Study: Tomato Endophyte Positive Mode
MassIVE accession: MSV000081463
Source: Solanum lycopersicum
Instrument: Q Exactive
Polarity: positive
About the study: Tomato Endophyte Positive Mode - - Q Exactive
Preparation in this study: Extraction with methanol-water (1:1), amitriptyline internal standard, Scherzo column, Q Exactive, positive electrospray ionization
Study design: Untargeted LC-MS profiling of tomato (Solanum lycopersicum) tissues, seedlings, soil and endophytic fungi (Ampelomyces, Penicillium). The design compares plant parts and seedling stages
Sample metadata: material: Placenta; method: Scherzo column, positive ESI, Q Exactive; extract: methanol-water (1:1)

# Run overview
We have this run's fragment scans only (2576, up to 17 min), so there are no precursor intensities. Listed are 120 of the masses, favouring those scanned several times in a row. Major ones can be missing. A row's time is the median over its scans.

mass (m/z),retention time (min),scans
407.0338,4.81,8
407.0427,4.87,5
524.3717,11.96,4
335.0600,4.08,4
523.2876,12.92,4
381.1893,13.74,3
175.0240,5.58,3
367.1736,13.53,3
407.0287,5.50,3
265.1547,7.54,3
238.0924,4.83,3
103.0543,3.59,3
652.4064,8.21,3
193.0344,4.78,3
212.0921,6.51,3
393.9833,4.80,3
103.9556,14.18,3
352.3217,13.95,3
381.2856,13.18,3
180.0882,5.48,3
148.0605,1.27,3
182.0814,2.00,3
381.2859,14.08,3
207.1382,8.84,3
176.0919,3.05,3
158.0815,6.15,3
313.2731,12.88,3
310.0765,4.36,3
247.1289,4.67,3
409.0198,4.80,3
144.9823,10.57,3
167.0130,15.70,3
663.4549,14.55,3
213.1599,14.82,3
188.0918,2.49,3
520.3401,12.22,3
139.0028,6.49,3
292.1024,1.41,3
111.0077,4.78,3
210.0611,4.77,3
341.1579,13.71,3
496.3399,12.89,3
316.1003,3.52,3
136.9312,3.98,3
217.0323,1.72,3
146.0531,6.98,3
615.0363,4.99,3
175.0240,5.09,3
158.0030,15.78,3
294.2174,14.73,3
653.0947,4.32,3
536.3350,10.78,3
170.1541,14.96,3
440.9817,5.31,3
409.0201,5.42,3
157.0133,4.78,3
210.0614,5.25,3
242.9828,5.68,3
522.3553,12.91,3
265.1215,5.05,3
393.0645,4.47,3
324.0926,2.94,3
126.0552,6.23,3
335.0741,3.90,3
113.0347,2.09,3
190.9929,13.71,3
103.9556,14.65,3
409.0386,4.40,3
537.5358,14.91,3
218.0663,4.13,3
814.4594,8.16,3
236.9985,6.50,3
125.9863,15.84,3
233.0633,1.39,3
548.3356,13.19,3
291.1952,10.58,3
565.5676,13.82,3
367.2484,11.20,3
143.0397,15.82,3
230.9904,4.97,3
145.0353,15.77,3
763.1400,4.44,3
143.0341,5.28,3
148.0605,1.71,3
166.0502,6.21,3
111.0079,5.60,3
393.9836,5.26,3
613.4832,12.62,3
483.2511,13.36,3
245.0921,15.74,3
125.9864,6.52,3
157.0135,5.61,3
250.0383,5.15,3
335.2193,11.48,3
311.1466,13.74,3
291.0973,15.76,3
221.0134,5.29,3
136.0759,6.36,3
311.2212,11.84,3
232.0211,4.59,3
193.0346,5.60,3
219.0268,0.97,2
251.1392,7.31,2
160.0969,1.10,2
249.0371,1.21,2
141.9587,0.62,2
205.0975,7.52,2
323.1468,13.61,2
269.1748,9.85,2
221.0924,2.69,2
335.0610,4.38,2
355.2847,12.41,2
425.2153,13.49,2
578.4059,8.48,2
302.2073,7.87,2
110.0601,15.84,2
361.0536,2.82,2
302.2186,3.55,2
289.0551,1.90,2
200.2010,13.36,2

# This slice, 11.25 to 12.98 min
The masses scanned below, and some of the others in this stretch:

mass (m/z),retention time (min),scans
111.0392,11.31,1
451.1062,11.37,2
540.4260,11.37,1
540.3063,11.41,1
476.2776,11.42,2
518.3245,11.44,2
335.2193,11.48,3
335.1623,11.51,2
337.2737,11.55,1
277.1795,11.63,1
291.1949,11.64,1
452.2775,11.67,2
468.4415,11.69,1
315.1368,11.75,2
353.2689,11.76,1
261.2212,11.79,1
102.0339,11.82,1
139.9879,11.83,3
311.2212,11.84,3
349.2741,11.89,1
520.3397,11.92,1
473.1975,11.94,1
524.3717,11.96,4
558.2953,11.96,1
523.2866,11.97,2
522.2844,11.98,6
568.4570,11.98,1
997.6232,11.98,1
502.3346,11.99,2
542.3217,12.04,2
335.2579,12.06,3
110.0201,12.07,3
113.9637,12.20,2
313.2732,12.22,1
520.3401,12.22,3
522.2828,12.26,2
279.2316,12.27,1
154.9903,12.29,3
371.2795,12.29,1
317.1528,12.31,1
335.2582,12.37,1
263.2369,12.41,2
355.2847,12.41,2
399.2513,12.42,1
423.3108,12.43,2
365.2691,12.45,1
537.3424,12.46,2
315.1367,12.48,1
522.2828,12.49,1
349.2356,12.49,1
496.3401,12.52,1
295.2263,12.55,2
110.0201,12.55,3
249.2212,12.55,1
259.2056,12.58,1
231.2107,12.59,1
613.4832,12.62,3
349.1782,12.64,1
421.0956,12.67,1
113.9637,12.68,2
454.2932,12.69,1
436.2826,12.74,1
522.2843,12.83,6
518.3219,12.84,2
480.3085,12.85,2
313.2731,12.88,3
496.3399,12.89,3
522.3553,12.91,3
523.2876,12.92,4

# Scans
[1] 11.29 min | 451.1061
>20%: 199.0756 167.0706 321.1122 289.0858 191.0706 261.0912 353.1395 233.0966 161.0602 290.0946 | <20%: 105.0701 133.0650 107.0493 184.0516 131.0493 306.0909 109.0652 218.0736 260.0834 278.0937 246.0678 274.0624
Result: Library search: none. Ranked ion formulas (unconfirmed): C21H23O9S+, score 0.89. The first would be C21H22O9S as [M+H]+. If C21H23O9S+: fragments: 353.1395 C21H21O5+, 321.1122 C20H17O4+, 289.0858 C19H13O3+, 261.0912 C18H13O2+, 233.0966 C17H13O+, 199.0756 C13H11O2+, 191.0706 C11H11O3+, 167.0706 C9H11O3+, 161.0602 C10H9O2+, 133.0650 C9H9O+, 131.0493 C9H7O+, 109.0652 C7H9O+, 107.0493 C7H7O+, 105.0701 C8H9+.

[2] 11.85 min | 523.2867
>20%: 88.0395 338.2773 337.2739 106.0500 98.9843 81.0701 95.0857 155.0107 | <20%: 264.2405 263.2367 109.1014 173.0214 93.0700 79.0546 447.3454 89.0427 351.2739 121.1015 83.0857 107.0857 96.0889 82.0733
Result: Tentatively the lipid LPS 18:2 (C24H44NO9P, [M+H]+). The selected precursor is its M+1 isotope peak.

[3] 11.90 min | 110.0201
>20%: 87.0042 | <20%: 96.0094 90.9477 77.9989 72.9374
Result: Likely inorganic or metal-containing ion.

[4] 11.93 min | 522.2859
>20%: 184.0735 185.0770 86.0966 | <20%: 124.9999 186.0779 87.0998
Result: Tentative composition C24H45NO9P+. This scan alone may not settle the call.
Annotated peaks: m/z 86.0966 C5H12N+; m/z 124.9999 C2H6O4P+; m/z 184.0735 C5H15NO4P+

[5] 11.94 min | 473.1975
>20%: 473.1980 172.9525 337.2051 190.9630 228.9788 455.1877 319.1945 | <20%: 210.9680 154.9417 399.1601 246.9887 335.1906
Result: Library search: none. Ranked ion formulas (unconfirmed): C23H35Cl2N2O4+, score 0.14. Losses from the precursor: H2O to 455.1877.

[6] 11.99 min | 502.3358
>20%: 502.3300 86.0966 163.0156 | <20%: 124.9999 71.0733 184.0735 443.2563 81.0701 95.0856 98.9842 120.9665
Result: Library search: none. Ranked ion formulas (unconfirmed): C24H49NNaO8+, score 0.18. Fragments with one fitting formula: 95.0856 C7H11+, 86.0966 C5H12N+, 81.0701 C6H9+.

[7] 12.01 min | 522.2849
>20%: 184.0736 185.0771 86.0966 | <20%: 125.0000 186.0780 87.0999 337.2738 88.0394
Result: Ion C24H45NO9P+, likely [M+H]+ of C24H44NO9P; structure open. Likely class: Glycerophospholipids. This scan alone may not settle the call.
Annotated peaks: m/z 86.0966 C5H12N+; m/z 88.0394 C3H6NO2+; m/z 125.0000 C2H6O4P+; m/z 184.0736 C5H15NO4P+; m/z 337.2738 C21H37O3+

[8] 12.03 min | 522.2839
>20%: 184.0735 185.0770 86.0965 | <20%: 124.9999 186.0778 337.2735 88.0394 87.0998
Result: Tentatively the lipid LPS 18:2 (C24H44NO9P, [M+H]+). This scan alone may not settle the call.
Annotated peaks: m/z 86.0965 C5H12N+; m/z 88.0394 C3H6NO2+; m/z 124.9999 C2H6O4P+; m/z 184.0735 C5H15NO4P+; m/z 337.2735 C21H37O3+

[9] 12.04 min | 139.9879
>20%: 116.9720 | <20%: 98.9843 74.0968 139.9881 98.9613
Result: Likely inorganic or metal-containing ion.

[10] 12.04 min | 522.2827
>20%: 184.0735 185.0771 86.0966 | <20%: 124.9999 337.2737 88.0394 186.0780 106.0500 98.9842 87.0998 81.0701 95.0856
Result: Tentatively the lipid LPS 18:2 (C24H44NO9P, [M+H]+). This scan alone may not settle the call.
Annotated peaks: m/z 81.0701 C6H9+; m/z 86.0966 C5H12N+; m/z 88.0394 C3H6NO2+; m/z 95.0856 C7H11+; m/z 98.9842 H4O4P+; m/z 106.0500 C3H8NO3+; m/z 124.9999 C2H6O4P+; m/z 184.0735 C5H15NO4P+; m/z 337.2737 C21H37O3+

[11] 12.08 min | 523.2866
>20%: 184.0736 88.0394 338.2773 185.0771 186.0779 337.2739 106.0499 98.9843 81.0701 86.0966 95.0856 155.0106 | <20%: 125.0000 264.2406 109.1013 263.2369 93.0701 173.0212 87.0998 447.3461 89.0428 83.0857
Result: Tentatively the lipid LPS 18:2 (C24H44NO9P, [M+H]+). The selected precursor is its M+1 isotope peak.

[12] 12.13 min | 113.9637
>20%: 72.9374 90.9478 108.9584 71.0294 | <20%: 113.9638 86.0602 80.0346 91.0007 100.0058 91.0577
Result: Likely iron adduct ion: FeC2H4NO+.

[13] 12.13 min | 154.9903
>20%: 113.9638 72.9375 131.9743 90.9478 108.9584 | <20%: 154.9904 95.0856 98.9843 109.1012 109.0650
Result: Likely inorganic or metal-containing ion.

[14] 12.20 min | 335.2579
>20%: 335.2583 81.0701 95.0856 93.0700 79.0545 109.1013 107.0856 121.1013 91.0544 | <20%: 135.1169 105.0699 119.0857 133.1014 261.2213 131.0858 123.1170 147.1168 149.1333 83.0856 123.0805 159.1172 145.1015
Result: Tentatively the lipid MG 18:3 (C21H36O4, [M+H-H2O]+).
Annotated peaks: m/z 79.0545 C6H7+; m/z 81.0701 C6H9+; m/z 83.0856 C6H11+; m/z 91.0544 C7H7+; m/z 93.0700 C7H9+; m/z 95.0856 C7H11+; m/z 105.0699 C8H9+; m/z 107.0856 C8H11+; m/z 109.1013 C8H13+; m/z 119.0857 C9H11+; m/z 121.1013 C9H13+; m/z 123.0805 C8H11O+; m/z 123.1170 C9H15+; m/z 131.0858 C10H11+; m/z 133.1014 C10H13+; m/z 135.1169 C10H15+; m/z 145.1015 C11H13+; m/z 147.1168 C11H15+; m/z 149.1333 C11H17+; m/z 159.1172 C12H15+; m/z 261.2213 C18H29O+; m/z 335.2583 C21H35O3+ (precursor)

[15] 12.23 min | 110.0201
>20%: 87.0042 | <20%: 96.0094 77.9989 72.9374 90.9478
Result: Likely inorganic or metal-containing ion.

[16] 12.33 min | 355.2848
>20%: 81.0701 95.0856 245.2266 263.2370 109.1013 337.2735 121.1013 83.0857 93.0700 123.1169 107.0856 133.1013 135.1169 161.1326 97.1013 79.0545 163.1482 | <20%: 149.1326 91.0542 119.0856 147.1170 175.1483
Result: Ion C21H39O4+, likely [M+H]+ of C21H38O4; structure open.
Annotated peaks: m/z 79.0545 C6H7+; m/z 81.0701 C6H9+; m/z 83.0857 C6H11+; m/z 91.0542 C7H7+; m/z 93.0700 C7H9+; m/z 95.0856 C7H11+; m/z 97.1013 C7H13+; m/z 107.0856 C8H11+; m/z 109.1013 C8H13+; m/z 119.0856 C9H11+; m/z 121.1013 C9H13+; m/z 123.1169 C9H15+; m/z 133.1013 C10H13+; m/z 135.1169 C10H15+; m/z 147.1170 C11H15+; m/z 149.1326 C11H17+; m/z 161.1326 C12H17+; m/z 163.1482 C12H19+; m/z 175.1483 C13H19+; m/z 245.2266 C18H29+; m/z 263.2370 C18H31O+; m/z 337.2735 C21H37O3+

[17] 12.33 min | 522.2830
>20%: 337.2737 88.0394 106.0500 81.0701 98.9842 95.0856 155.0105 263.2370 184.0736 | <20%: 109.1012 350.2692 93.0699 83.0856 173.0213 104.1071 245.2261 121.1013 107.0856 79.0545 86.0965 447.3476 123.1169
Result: Tentatively the lipid LPS 18:2 (C24H44NO9P, [M+H]+).
Annotated peaks: m/z 79.0545 C6H7+; m/z 81.0701 C6H9+; m/z 83.0856 C6H11+; m/z 86.0965 C5H12N+; m/z 88.0394 C3H6NO2+; m/z 93.0699 C7H9+; m/z 95.0856 C7H11+; m/z 98.9842 H4O4P+; m/z 104.1071 C5H14NO+; m/z 106.0500 C3H8NO3+; m/z 107.0856 C8H11+; m/z 109.1012 C8H13+; m/z 121.1013 C9H13+; m/z 123.1169 C9H15+; m/z 155.0105 C3H8O5P+; m/z 173.0213 C3H10O6P+; m/z 184.0736 C5H15NO4P+; m/z 245.2261 C18H29+; m/z 263.2370 C18H31O+; m/z 337.2737 C21H37O3+; m/z 350.2692 C21H36NO3+

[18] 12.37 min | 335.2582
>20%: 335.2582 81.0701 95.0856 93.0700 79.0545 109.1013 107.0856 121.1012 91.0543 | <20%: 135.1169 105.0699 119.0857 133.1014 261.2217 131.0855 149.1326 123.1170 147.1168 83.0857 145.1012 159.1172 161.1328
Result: Tentatively the lipid MG 18:3 (C21H36O4, [M+H-H2O]+).
Annotated peaks: m/z 79.0545 C6H7+; m/z 81.0701 C6H9+; m/z 83.0857 C6H11+; m/z 91.0543 C7H7+; m/z 93.0700 C7H9+; m/z 95.0856 C7H11+; m/z 105.0699 C8H9+; m/z 107.0856 C8H11+; m/z 109.1013 C8H13+; m/z 119.0857 C9H11+; m/z 121.1012 C9H13+; m/z 123.1170 C9H15+; m/z 131.0855 C10H11+; m/z 133.1014 C10H13+; m/z 135.1169 C10H15+; m/z 145.1012 C11H13+; m/z 147.1168 C11H15+; m/z 149.1326 C11H17+; m/z 159.1172 C12H15+; m/z 161.1328 C12H17+; m/z 261.2217 C18H29O+; m/z 335.2582 C21H35O3+ (precursor)

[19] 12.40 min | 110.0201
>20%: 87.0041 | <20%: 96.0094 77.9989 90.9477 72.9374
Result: Likely inorganic or metal-containing ion.

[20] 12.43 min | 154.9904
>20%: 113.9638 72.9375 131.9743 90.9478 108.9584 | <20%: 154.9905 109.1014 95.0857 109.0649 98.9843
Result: Likely inorganic or metal-containing ion.

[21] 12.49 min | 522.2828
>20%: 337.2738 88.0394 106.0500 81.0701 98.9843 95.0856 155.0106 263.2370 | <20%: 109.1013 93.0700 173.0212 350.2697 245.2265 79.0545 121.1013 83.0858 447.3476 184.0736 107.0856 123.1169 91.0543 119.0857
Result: Tentatively the lipid LPS 18:2 (C24H44NO9P, [M+H]+).
Annotated peaks: m/z 79.0545 C6H7+; m/z 81.0701 C6H9+; m/z 83.0858 C6H11+; m/z 88.0394 C3H6NO2+; m/z 91.0543 C7H7+; m/z 93.0700 C7H9+; m/z 95.0856 C7H11+; m/z 98.9843 H4O4P+; m/z 106.0500 C3H8NO3+; m/z 107.0856 C8H11+; m/z 109.1013 C8H13+; m/z 119.0857 C9H11+; m/z 121.1013 C9H13+; m/z 123.1169 C9H15+; m/z 155.0106 C3H8O5P+; m/z 173.0212 C3H10O6P+; m/z 184.0736 C5H15NO4P+; m/z 245.2265 C18H29+; m/z 263.2370 C18H31O+; m/z 337.2738 C21H37O3+; m/z 350.2697 C21H36NO3+

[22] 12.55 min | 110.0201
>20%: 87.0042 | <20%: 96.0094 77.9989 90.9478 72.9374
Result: Likely inorganic or metal-containing ion.

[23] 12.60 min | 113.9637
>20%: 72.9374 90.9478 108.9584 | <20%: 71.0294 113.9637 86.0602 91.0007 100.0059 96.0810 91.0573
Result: Likely iron adduct ion: FeC2H4NO+.

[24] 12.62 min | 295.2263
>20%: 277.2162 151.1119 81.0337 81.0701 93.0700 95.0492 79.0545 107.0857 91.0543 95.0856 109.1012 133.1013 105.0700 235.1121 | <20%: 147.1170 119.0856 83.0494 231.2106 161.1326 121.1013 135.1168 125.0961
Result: Tentatively the lipid FA 18:3;O (C18H30O3, [M+H]+).
Annotated peaks: m/z 79.0545 C6H7+; m/z 81.0337 C5H5O+; m/z 81.0701 C6H9+; m/z 83.0494 C5H7O+; m/z 91.0543 C7H7+; m/z 93.0700 C7H9+; m/z 95.0492 C6H7O+; m/z 95.0856 C7H11+; m/z 105.0700 C8H9+; m/z 107.0857 C8H11+; m/z 109.1012 C8H13+; m/z 119.0856 C9H11+; m/z 121.1013 C9H13+; m/z 125.0961 C8H13O+; m/z 133.1013 C10H13+; m/z 135.1168 C10H15+; m/z 147.1170 C11H15+; m/z 151.1119 C10H15O+; m/z 161.1326 C12H17+; m/z 231.2106 C17H27+; m/z 277.2162 C18H29O2+

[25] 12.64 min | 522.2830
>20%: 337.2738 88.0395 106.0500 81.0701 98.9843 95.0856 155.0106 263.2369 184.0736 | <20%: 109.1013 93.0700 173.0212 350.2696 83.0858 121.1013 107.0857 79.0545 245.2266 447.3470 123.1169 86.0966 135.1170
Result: Tentatively the lipid LPS 18:2 (C24H44NO9P, [M+H]+).
Annotated peaks: m/z 79.0545 C6H7+; m/z 81.0701 C6H9+; m/z 83.0858 C6H11+; m/z 86.0966 C5H12N+; m/z 88.0395 C3H6NO2+; m/z 93.0700 C7H9+; m/z 95.0856 C7H11+; m/z 98.9843 H4O4P+; m/z 106.0500 C3H8NO3+; m/z 107.0857 C8H11+; m/z 109.1013 C8H13+; m/z 121.1013 C9H13+; m/z 123.1169 C9H15+; m/z 135.1170 C10H15+; m/z 155.0106 C3H8O5P+; m/z 173.0212 C3H10O6P+; m/z 184.0736 C5H15NO4P+; m/z 245.2266 C18H29+; m/z 263.2369 C18H31O+; m/z 337.2738 C21H37O3+; m/z 350.2696 C21H36NO3+

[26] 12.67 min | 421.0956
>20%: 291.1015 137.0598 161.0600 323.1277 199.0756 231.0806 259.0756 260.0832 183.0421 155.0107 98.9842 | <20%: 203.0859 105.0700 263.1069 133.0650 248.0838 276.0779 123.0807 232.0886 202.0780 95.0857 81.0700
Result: Tentative composition C20H21O8S+.
Annotated peaks: m/z 81.0700 C6H9+; m/z 95.0857 C7H11+; m/z 105.0700 C8H9+; m/z 123.0807 C8H11O+; m/z 133.0650 C9H9O+; m/z 137.0598 C8H9O2+; m/z 161.0600 C10H9O2+; m/z 199.0756 C13H11O2+; m/z 203.0859 C16H11+; m/z 231.0806 C17H11O+; m/z 248.0838 C17H12O2+•; m/z 259.0756 C18H11O2+; m/z 260.0832 C18H12O2+•; m/z 263.1069 C18H15O2+; m/z 276.0779 C18H12O3+•; m/z 291.1015 C19H15O3+; m/z 323.1277 C20H19O4+

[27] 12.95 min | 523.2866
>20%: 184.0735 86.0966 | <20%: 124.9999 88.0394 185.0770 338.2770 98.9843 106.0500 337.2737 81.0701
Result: Tentative composition C24H45NO9P+. The selected precursor is its M+1 isotope peak.

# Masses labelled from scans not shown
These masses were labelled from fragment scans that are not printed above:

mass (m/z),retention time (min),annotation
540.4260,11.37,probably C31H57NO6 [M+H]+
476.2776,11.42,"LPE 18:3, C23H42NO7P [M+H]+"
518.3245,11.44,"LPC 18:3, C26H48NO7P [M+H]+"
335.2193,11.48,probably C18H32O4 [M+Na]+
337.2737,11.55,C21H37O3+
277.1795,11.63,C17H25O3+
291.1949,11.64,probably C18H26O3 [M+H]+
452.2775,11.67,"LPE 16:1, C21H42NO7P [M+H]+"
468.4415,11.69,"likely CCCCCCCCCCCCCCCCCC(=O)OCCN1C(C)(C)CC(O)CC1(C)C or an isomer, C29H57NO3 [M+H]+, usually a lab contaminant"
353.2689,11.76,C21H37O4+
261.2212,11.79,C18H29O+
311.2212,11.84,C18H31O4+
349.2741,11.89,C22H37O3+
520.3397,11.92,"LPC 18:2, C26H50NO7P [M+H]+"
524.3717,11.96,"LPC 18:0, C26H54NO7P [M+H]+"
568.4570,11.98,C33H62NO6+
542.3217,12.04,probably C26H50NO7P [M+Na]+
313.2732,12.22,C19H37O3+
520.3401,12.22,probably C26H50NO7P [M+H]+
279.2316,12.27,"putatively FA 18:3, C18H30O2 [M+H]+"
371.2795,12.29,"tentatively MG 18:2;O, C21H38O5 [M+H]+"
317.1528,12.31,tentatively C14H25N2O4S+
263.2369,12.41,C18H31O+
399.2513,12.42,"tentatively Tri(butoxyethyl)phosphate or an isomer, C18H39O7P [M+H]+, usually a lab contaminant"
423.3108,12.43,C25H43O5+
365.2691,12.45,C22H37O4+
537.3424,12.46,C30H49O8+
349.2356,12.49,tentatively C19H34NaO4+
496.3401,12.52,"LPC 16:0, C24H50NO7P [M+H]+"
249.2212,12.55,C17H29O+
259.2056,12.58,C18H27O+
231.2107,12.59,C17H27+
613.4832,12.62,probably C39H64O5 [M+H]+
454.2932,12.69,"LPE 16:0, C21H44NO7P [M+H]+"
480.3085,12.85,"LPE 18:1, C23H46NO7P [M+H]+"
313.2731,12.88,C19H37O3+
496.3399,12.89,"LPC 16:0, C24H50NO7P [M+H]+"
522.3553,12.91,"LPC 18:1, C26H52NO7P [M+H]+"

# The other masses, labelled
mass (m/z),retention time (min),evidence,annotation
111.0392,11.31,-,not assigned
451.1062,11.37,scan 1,not assigned
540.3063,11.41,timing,probably [M+Na]+ of the molecule that gives 518.3245 (LPC 18:3)
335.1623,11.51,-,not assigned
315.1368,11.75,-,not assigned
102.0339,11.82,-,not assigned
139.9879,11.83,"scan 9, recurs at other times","probably an inorganic or metal-containing ion (perhaps background, or a peak's tail)"
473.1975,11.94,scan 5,not assigned
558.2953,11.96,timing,probably [M+K]+ of the molecule that gives 520.3397 (LPC 18:2)
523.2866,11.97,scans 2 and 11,perhaps an isotope peak of C24H45NO9P+
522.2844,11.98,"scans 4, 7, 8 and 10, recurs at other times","tentatively LPS 18:2, C24H44NO9P [M+H]+ (perhaps background, or a peak's tail)"
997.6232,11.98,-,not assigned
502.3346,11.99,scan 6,not assigned
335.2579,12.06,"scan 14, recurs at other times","tentatively MG 18:3, C21H36O4 [M+H-H2O]+ (perhaps background, or a peak's tail)"
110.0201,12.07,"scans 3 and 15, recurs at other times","probably an inorganic or metal-containing ion (perhaps background, or a peak's tail)"
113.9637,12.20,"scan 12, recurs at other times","probably an iron adduct ion (perhaps background, or a peak's tail)"
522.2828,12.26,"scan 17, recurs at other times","tentatively LPS 18:2, C24H44NO9P [M+H]+ (perhaps background, or a peak's tail)"
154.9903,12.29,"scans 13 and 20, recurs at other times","probably an inorganic or metal-containing ion (perhaps background, or a peak's tail)"
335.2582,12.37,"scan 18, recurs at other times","tentatively MG 18:3, C21H36O4 [M+H-H2O]+ (perhaps background, or a peak's tail)"
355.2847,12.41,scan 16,probably C21H38O4 [M+H]+
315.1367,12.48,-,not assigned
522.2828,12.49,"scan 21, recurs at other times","tentatively LPS 18:2, C24H44NO9P [M+H]+ (perhaps background, or a peak's tail)"
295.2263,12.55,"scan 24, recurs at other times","tentatively FA 18:3;O, C18H30O3 [M+H]+ (perhaps background, or a peak's tail)"
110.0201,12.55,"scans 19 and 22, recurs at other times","probably an inorganic or metal-containing ion (perhaps background, or a peak's tail)"
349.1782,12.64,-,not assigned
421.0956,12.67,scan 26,tentatively C20H21O8S+
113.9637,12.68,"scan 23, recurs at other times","probably an iron adduct ion (perhaps background, or a peak's tail)"
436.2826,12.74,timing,probably [M+H-H2O]+ of the molecule that gives 454.2932 (LPE 16:0)
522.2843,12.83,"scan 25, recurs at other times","tentatively LPS 18:2, C24H44NO9P [M+H]+ (perhaps background, or a peak's tail)"
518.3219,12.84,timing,probably [M+Na]+ of the molecule that gives 496.3399 (LPC 16:0)
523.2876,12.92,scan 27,perhaps an isotope peak of C24H45NO9P+

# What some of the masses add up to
- At 11.44 min, 2 masses probably come from one molecule, LPC 18:3 (C26H48NO7P): 518.3245 [M+H]+ and 540.3063 [M+Na]+.
- At 11.92 min, 2 masses probably come from one molecule, LPC 18:2 (C26H50NO7P): 520.3397 [M+H]+ and 558.2953 [M+K]+.
- At 12.69 min, 2 masses probably come from one molecule, LPE 16:0 (C21H44NO7P): 454.2932 [M+H]+ and 436.2826 [M+H-H2O]+.
- At 12.89 min, 2 masses probably come from one molecule, LPC 16:0 (C24H50NO7P): 496.3399 [M+H]+ and 518.3219 [M+Na]+.